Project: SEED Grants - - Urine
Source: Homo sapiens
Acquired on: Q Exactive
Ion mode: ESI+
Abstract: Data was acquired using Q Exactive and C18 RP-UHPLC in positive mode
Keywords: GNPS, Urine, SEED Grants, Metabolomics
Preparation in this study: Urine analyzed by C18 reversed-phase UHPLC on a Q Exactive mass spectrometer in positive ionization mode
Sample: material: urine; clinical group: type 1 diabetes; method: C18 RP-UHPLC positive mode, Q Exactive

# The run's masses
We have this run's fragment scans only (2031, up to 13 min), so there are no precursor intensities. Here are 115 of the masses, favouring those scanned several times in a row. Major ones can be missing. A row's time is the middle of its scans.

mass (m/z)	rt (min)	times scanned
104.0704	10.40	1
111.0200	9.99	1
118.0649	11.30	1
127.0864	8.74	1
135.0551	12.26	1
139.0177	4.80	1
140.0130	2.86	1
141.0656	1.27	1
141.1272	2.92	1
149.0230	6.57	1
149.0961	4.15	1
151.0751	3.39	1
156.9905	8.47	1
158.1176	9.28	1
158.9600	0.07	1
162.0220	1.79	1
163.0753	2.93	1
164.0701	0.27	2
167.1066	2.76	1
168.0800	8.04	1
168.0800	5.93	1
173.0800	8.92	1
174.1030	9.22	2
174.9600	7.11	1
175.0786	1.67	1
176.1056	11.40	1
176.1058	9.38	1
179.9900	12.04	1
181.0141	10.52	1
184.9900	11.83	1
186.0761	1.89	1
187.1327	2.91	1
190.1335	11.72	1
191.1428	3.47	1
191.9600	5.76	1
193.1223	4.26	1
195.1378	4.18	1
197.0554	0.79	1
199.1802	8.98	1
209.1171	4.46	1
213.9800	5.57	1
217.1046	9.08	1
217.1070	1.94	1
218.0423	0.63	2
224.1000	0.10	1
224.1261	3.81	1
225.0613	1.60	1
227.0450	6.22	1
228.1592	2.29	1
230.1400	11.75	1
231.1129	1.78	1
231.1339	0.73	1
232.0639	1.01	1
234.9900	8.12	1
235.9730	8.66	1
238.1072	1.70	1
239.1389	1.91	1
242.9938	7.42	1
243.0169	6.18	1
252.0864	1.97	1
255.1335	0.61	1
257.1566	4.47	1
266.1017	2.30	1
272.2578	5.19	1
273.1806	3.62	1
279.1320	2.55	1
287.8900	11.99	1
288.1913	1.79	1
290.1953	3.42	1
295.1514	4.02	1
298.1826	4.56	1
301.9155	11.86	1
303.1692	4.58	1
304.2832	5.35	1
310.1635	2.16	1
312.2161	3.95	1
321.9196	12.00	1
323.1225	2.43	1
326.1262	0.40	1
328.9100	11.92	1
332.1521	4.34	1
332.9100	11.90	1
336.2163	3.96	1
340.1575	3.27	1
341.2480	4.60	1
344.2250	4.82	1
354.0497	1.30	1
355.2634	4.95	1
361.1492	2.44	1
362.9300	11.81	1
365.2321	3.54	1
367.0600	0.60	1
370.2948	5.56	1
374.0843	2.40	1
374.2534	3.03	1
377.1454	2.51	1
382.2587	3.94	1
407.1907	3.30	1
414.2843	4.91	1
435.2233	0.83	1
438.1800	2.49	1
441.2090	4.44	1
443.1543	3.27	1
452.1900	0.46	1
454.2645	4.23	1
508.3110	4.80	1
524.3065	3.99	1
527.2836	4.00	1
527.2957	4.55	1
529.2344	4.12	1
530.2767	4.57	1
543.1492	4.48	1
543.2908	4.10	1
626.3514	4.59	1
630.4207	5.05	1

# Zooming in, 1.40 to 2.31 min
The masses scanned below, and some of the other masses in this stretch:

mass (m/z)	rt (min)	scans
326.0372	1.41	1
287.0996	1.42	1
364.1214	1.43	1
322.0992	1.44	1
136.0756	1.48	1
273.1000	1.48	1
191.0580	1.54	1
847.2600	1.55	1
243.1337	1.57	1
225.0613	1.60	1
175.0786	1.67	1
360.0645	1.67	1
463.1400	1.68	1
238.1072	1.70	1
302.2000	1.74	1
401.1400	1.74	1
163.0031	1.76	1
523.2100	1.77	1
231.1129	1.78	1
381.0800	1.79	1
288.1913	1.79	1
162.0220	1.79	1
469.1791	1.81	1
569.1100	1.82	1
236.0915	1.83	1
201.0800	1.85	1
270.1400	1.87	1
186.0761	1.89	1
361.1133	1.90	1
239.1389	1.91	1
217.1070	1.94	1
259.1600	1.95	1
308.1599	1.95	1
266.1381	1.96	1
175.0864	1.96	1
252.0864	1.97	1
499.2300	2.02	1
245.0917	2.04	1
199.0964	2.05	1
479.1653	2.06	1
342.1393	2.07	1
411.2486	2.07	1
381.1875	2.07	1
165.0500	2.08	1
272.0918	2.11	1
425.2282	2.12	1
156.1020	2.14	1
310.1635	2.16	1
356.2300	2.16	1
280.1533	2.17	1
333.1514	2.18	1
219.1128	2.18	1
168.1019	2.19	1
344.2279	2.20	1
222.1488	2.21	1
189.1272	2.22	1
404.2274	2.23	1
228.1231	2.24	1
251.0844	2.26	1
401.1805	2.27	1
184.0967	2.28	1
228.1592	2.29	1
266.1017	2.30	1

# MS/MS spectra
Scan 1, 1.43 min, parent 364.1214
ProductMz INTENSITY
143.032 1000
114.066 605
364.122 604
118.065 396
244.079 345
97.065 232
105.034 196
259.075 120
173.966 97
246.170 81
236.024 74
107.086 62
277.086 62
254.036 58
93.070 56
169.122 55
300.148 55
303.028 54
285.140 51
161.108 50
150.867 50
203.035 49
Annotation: Tentative composition C12H23NNaO10+. Another ion of the same compound would help confirm this. Confidence 0.79.
Peak assignments:
- 93.070 = C7H9+
- 97.065 = C6H9O+
- 105.034 = C7H5O+
- 107.086 = C8H11+
- 118.065 = C8H8N+
- 143.032 = C4H8NaO4+
- 169.122 = C10H17O2+ (C2H6NNaO8 lost)
- 173.966 = C4NO7+
- 244.079 = C8H15NNaO6+ (C4H8O4 lost)
- 364.122 = C12H23NNaO10+ precursor

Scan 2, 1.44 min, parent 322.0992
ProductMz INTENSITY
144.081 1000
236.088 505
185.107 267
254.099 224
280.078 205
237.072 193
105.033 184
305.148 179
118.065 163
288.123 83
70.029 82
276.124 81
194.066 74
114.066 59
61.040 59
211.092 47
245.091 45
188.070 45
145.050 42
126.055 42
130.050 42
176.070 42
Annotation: Fragments with one fitting formula: 144.081 C10H10N+, 118.065 C8H8N+, 114.066 C4H8N3O+, 70.029 C3H4NO+. Formula: undetermined. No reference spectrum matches.

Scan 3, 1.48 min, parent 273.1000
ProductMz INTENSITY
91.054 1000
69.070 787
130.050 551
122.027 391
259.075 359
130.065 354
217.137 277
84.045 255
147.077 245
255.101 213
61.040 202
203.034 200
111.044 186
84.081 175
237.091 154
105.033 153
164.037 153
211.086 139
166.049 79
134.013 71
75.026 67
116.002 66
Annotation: Fragments with one fitting formula: 147.077 C5H11N2O3+, 130.065 C9H8N+, 130.050 C5H8NO3+, 111.044 C6H7O2+, 91.054 C7H7+, 84.081 C5H10N+, 84.045 C4H6NO+, 69.070 C5H9+. Formula: undetermined. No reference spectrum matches.

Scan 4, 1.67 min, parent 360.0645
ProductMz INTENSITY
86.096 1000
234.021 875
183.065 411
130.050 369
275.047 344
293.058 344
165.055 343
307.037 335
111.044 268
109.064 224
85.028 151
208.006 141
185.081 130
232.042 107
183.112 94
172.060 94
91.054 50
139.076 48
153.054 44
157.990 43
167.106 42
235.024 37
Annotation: Candidate ion formulas, none certain: C16H14N3O5S+, score 0.79. If right, neutral C16H13N3O5S, [M+H]+. Assuming C16H14N3O5S+: assigned ions: 307.037 C13H11N2O5S+, 293.058 C13H13N2O4S+, 275.047 C13H11N2O3S+, 234.021 C11H8NO3S+, 232.042 C12H10NO2S+, 208.006 C9H6NO3S+, 165.055 C9H9O3+, 157.990 C5H4NO3S+, 153.054 C8H9O3+, 130.050 C5H8NO3+, 111.044 C6H7O2+, 109.064 C7H9O+, 91.054 C7H7+, 85.028 C4H5O2+. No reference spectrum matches.

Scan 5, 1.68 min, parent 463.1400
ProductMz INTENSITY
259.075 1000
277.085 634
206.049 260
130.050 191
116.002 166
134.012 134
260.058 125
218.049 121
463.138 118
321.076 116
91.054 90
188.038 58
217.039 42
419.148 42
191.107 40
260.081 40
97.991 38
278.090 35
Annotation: Fragments with one fitting formula: 130.050 C5H8NO3+, 91.054 C7H7+. Formula: undetermined. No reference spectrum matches.

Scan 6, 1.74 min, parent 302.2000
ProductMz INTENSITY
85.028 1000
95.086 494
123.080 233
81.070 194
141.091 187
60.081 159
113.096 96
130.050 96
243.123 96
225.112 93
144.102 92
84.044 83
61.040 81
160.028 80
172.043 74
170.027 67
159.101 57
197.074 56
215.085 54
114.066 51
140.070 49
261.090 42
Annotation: Fragments with one fitting formula: 123.080 C8H11O+, 114.066 C4H8N3O+, 113.096 C7H13O+, 95.086 C7H11+, 85.028 C4H5O2+, 84.044 C4H6NO+, 81.070 C6H9+, 60.081 C3H10N+. Formula: undetermined. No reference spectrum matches.

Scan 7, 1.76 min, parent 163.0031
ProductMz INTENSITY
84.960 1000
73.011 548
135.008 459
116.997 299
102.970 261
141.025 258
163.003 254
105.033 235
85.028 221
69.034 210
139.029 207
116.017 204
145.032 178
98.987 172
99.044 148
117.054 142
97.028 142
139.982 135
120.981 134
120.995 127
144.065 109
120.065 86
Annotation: Probably not a sample metabolite as such: calcium adduct ion, CaC3H6N3ONa+. Confidence 0.55.

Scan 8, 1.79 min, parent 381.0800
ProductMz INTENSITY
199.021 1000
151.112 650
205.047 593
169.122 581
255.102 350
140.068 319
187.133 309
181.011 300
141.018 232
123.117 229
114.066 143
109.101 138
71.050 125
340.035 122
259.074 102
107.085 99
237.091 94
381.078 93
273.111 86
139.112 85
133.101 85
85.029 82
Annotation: Tentative composition C15H18NaO10+. This scan alone may not settle the call. Confidence 0.65.
Peak assignments:
- 71.050 = C4H7O+
- 85.029 = C4H5O2+
- 107.085 = C8H11+
- 109.101 = C8H13+
- 123.117 = C9H15+
- 133.101 = C10H13+
- 139.112 = C9H15O+
- 141.018 = C6H5O4+
- 151.112 = C10H15O+
- 181.011 = C6H6NaO5+
- 199.021 = C6H8NaO6+ (C9H10O4 lost)
- 205.047 = C9H10NaO4+ (C6H8O6 lost)
- 381.078 = C15H18NaO10+ precursor

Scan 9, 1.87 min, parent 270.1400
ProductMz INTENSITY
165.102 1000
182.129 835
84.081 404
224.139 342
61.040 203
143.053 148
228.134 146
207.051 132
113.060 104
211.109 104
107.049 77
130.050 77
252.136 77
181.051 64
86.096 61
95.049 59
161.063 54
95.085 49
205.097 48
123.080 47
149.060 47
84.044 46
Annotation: Fragments with one fitting formula: 165.102 C9H13N2O+. Formula: undetermined. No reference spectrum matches.

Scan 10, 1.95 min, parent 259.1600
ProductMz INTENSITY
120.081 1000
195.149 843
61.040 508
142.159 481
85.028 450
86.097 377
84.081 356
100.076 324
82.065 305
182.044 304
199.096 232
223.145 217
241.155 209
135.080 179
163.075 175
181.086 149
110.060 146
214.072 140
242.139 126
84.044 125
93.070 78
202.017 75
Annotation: Fragments with one fitting formula: 142.159 C9H20N+, 110.060 C6H8NO+, 100.076 C5H10NO+, 86.097 C5H12N+, 84.081 C5H10N+, 84.044 C4H6NO+, 82.065 C5H8N+. Formula: undetermined. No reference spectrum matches.

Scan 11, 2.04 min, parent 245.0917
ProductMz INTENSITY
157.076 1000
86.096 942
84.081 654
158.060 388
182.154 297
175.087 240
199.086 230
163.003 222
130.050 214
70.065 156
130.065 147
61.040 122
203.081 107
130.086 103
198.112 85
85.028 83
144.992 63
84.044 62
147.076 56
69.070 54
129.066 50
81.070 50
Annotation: Ion formula C13H13N2O3+; adduct and structure open. Confidence 0.93.
Peak assignments:
- 69.070 = C5H9+ (C8H4N2O3 lost)
- 70.065 = C4H8N+ (C9H5NO3 lost)
- 81.070 = C6H9+ (C7H4N2O3 lost)
- 84.044 = C4H6NO+ (C9H7NO2 lost)
- 85.028 = C4H5O2+ (C9H8N2O lost)
- 129.066 = C5H9N2O2+ (C8H4O lost)
- 130.050 = C5H8NO3+ (C8H5N lost)
- 130.065 = C9H8N+ (C4H5NO3 lost)
- 157.076 = C10H9N2+ (C3H4O3 lost)
- 158.060 = C10H8NO+ (C3H5NO2 lost)
- 175.087 = C10H11N2O+ (C3H2O2 lost)
- 199.086 = C12H11N2O+ (CH2O2 lost)
- 203.081 = C11H11N2O2+ (C2H2O lost)

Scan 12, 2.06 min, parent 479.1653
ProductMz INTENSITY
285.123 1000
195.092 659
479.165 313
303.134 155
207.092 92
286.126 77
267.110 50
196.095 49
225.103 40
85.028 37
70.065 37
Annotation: Likely formula C22H26N2O10 ([M+H]+, ion C22H27N2O10+). Confidence 0.94.
Peak assignments:
- 195.092 = C13H11N2+
- 207.092 = C14H11N2+
- 285.123 = C16H17N2O3+ (C6H10O7 lost)
- 303.134 = C16H19N2O4+ (C6H8O6 lost)
- 479.165 = C22H27N2O10+ precursor
Ranked candidates for C22H26N2O10 [M+H]+:
- O=C(O)C1OC(OC(CC(O)C(O)CO)c2nccc3c2[nH]c2ccccc23)C(O)C(O)C1O (in silico) (0.14)
- O=C(O)C1OC(OC(CC(O)c2nccc3c2[nH]c2ccccc23)C(O)CO)C(O)C(O)C1O (in silico) (0.06)
- none of these (0.80)

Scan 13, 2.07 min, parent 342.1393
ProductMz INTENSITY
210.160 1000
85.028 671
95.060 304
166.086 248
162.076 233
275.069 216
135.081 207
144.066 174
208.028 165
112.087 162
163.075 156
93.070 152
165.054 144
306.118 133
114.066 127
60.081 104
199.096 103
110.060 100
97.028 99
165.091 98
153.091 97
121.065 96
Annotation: Likely formula C12H23NO10 ([M+H]+, ion C12H24NO10+). This scan alone may not settle the call. Confidence 0.72.
Peak assignments:
- 60.081 = C3H10N+
- 85.028 = C4H5O2+
- 93.070 = C7H9+
- 97.028 = C5H5O2+
- 110.060 = C6H8NO+
- 121.065 = C8H9O+
- 135.081 = C9H11O+
- 144.066 = C6H10NO3+ (C6H14O7 lost)
- 153.091 = C9H13O2+
- 162.076 = C6H12NO4+ (C6H12O6 lost)
- 163.075 = C10H11O2+
- 165.054 = C9H9O3+
- 165.091 = C10H13O2+
- 166.086 = C9H12NO2+
- 199.096 = C10H15O4+
- 306.118 = C12H20NO8+ (2 H2O lost)
Ranked candidates for C12H23NO10 [M+H]+:
- Trehalosamine, NC1C(OC2OC(CO)C(O)C(O)C2O)OC(CO)C(O)C1O (0.12)
- 3-trehalosamine, NC1C(O)C(CO)OC(OC2OC(CO)C(O)C(O)C2O)C1O (0.10)
- NCC1OC(OC2OC(CO)C(O)C(O)C2O)C(O)C(O)C1O (0.05)
- none of these (0.73)

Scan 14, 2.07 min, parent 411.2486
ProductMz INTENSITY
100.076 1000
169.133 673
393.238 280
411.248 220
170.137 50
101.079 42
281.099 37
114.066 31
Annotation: Tentative composition C21H35N2O6+. Confidence 0.53.
Peak assignments:
- 100.076 = C5H10NO+
- 169.133 = C9H17N2O+
- 393.238 = C21H33N2O5+ (H2O lost)
- 411.248 = C21H35N2O6+ precursor

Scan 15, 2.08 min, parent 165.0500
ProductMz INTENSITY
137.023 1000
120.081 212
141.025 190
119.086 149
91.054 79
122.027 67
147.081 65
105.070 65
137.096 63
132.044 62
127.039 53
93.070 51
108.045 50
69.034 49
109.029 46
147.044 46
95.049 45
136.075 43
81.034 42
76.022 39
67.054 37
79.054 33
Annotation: Fragments with one fitting formula: 105.070 C8H9+, 91.054 C7H7+. Formula: undetermined. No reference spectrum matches.

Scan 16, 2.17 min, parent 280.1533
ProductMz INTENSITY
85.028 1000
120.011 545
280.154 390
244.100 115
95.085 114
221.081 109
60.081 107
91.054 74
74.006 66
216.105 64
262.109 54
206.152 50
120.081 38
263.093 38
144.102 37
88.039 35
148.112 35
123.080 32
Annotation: Tentative composition C15H22NO4+. Confidence 0.82. Class: Fatty Acyls.
Peak assignments:
- 60.081 = C3H10N+
- 85.028 = C4H5O2+ (C11H17NO2 lost)
- 91.054 = C7H7+ (C8H15NO4 lost)
- 95.085 = C7H11+ (C8H11NO4 lost)
- 221.081 = C12H13O4+ (C3H9N lost)
- 280.154 = C15H22NO4+ precursor

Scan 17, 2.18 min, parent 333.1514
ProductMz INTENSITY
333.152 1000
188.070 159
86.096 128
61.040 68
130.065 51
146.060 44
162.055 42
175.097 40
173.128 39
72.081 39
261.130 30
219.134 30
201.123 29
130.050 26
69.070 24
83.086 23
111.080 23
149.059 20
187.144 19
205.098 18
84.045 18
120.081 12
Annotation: Fragments with one fitting formula: 173.128 C8H17N2O2+, 130.065 C9H8N+, 130.050 C5H8NO3+, 120.081 C8H10N+, 111.080 C7H11O+, 86.096 C5H12N+, 84.045 C4H6NO+, 83.086 C6H11+, 72.081 C4H10N+, 69.070 C5H9+. Formula: undetermined. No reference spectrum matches.

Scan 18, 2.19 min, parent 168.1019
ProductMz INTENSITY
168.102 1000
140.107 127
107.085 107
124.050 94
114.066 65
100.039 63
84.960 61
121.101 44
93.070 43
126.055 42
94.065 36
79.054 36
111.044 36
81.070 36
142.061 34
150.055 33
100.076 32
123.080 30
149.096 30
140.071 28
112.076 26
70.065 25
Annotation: Ion formula C9H14NO2+; adduct and structure open. Confidence 0.90.
Peak assignments:
- 70.065 = C4H8N+ (C5H6O2 lost)
- 79.054 = C6H7+ (C3H7NO2 lost)
- 81.070 = C6H9+ (C3H5NO2 lost)
- 93.070 = C7H9+ (C2H5NO2 lost)
- 94.065 = C6H8N+ (C3H6O2 lost)
- 100.039 = C4H6NO2+ (C5H8 lost)
- 100.076 = C5H10NO+ (C4H4O lost)
- 107.085 = C8H11+ (CH3NO2 lost)
- 111.044 = C6H7O2+ (C3H7N lost)
- 112.076 = C6H10NO+ (C3H4O lost)
- 123.080 = C8H11O+ (CH3NO lost)
- 126.055 = C6H8NO2+ (C3H6 lost)
- 140.071 = C7H10NO2+ (C2H4 lost)
- 140.107 = C8H14NO+ (CO lost)
- 168.102 = C9H14NO2+ precursor
Ranked candidates for C9H13NO2 [M+H]+:
- Ethinamate, C#CC1(OC(N)=O)CCCCC1 (0.34)
- Azaspirodecanedione, O=C1CC2(CCCC2)CC(=O)N1 (0.11)
- none of these (0.55)

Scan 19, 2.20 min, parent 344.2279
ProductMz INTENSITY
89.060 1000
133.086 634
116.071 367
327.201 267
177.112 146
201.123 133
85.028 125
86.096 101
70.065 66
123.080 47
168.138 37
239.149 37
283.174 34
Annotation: Ion formula C14H34NO8+; adduct and structure open. Confidence 1.00. Class: Organooxygen compounds.
Peak assignments:
- 85.028 = C4H5O2+
- 89.060 = C4H9O2+
- 123.080 = C8H11O+
- 133.086 = C6H13O3+
- 177.112 = C8H17O4+
- 327.201 = C14H31O8+ (NH3 lost)

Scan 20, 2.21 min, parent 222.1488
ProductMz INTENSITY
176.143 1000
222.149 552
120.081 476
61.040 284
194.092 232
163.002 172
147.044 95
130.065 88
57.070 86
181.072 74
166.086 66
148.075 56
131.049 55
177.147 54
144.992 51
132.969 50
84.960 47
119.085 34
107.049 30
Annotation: Ion formula C13H20NO2+; adduct and structure open. Confidence 1.00. Class: Carboxylic acids and derivatives.
Peak assignments:
- 57.070 = C4H9+ (C9H11NO2 lost)
- 120.081 = C8H10N+ (C5H10O2 lost)
- 148.075 = C9H10NO+ (C4H10O lost)
- 166.086 = C9H12NO2+ (C4H8 lost)
- 176.143 = C12H18N+ (CH2O2 lost)
- 222.149 = C13H20NO2+ precursor

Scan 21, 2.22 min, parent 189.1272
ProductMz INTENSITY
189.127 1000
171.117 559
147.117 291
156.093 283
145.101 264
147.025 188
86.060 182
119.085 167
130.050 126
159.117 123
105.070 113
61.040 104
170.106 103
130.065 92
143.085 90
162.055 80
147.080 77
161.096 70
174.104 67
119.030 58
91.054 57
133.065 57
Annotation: Ion formula C13H17O+; adduct and structure open. Confidence 0.99.
Peak assignments:
- 91.054 = C7H7+ (C6H10O lost)
- 105.070 = C8H9+ (C5H8O lost)
- 119.085 = C9H11+ (C4H6O lost)
- 133.065 = C9H9O+ (C4H8 lost)
- 143.085 = C11H11+ (C2H6O lost)
- 145.101 = C11H13+ (C2H4O lost)
- 147.080 = C10H11O+ (C3H6 lost)
- 147.117 = C11H15+ (C2H2O lost)
- 156.093 = C12H12+•
- 159.117 = C12H15+ (CH2O lost)
- 161.096 = C11H13O+ (C2H4 lost)
- 171.117 = C13H15+ (H2O lost)
- 174.104 = C12H14O+•
- 189.127 = C13H17O+ precursor
Ranked candidates for C13H16O [M+H]+:
- 2-methyl-3-prop-2-enyl-1,6,7,7a-tetrahydroinden-5-one, C=CCC1=C(C)CC2CCC(=O)C=C12 (0.08)
- 2,6-dimethyltricyclo[6.3.0.03,6]undeca-1,9-dien-4-one, CC1=C2CC=CC2CC2(C)CC(=O)C12 (0.07)
- CC1=CC2C=CCC2C2(C)CC(=O)C12 (0.07)
- none of these (0.78)

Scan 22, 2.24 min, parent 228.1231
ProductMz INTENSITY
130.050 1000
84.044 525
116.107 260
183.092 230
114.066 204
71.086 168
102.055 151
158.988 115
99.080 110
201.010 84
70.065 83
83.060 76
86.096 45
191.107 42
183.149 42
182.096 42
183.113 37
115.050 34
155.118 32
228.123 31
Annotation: Ion formula C11H18NO4+; adduct and structure open. Confidence 1.00. Class: Carboxylic acids and derivatives.
Peak assignments:
- 70.065 = C4H8N+ (C7H10O4 lost)
- 71.086 = C5H11+ (C6H7NO4 lost)
- 84.044 = C4H6NO+ (C7H12O3 lost)
- 86.096 = C5H12N+ (C6H6O4 lost)
- 99.080 = C6H11O+ (C5H7NO3 lost)
- 102.055 = C4H8NO2+ (C7H10O2 lost)
- 116.107 = C6H14NO+ (C5H4O3 lost)
- 130.050 = C5H8NO3+ (C6H10O lost)
- 228.123 = C11H18NO4+ precursor

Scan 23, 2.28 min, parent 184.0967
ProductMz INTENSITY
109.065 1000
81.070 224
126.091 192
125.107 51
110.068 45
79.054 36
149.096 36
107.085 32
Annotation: Likely formula C9H13NO3 ([M+H]+, ion C9H14NO3+). Confidence 0.71. Class: Carboxylic acids and derivatives.
Peak assignments:
- 81.070 = C6H9+ (C3H5NO3 lost)
- 109.065 = C7H9O+ (C2H5NO2 lost)
- 126.091 = C7H12NO+ (C2H2O2 lost)

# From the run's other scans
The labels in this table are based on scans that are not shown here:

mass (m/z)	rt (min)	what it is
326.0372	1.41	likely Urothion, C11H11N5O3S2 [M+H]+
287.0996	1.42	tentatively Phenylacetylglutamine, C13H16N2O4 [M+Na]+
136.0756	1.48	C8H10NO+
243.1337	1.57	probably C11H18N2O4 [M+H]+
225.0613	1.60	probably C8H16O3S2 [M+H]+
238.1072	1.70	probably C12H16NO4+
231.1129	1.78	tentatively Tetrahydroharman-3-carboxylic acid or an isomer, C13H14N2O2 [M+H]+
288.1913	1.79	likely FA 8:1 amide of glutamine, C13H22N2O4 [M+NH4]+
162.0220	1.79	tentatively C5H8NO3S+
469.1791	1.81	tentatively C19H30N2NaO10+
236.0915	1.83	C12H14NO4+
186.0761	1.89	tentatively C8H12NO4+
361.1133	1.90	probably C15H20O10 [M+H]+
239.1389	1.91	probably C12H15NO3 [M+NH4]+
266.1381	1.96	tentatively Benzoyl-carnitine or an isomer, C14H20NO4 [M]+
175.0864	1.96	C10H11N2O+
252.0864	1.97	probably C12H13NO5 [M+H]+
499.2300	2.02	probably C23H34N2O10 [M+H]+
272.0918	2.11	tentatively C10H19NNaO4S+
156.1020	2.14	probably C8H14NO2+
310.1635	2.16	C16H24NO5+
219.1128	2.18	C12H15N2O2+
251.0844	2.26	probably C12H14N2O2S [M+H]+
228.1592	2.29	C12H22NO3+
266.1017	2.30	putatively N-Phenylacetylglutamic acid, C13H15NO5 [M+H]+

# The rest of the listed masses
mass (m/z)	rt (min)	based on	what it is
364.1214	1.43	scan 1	tentatively C12H23NNaO10+
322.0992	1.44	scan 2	no label
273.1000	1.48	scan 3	no label
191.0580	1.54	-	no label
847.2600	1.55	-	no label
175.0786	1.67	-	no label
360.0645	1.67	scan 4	no label
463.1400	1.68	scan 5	no label
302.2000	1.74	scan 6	no label
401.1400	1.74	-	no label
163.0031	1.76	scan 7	probably a calcium adduct ion
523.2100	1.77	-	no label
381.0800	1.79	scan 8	tentatively C15H18NaO10+
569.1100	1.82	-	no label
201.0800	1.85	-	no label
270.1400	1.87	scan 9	no label
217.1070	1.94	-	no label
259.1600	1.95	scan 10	no label
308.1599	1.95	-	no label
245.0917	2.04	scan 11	C13H13N2O3+
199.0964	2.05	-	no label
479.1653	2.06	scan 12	probably C22H26N2O10 [M+H]+
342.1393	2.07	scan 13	probably C12H23NO10 [M+H]+
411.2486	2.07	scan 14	tentatively C21H35N2O6+
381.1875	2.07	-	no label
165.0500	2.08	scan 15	no label
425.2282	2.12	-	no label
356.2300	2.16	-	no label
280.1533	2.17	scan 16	tentatively C15H22NO4+
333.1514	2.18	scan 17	no label
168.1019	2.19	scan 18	C9H14NO2+
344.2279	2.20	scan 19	C14H34NO8+
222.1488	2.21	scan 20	C13H20NO2+
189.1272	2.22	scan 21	C13H17O+
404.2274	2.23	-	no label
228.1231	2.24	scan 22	C11H18NO4+
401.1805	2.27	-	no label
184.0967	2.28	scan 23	probably C9H13NO3 [M+H]+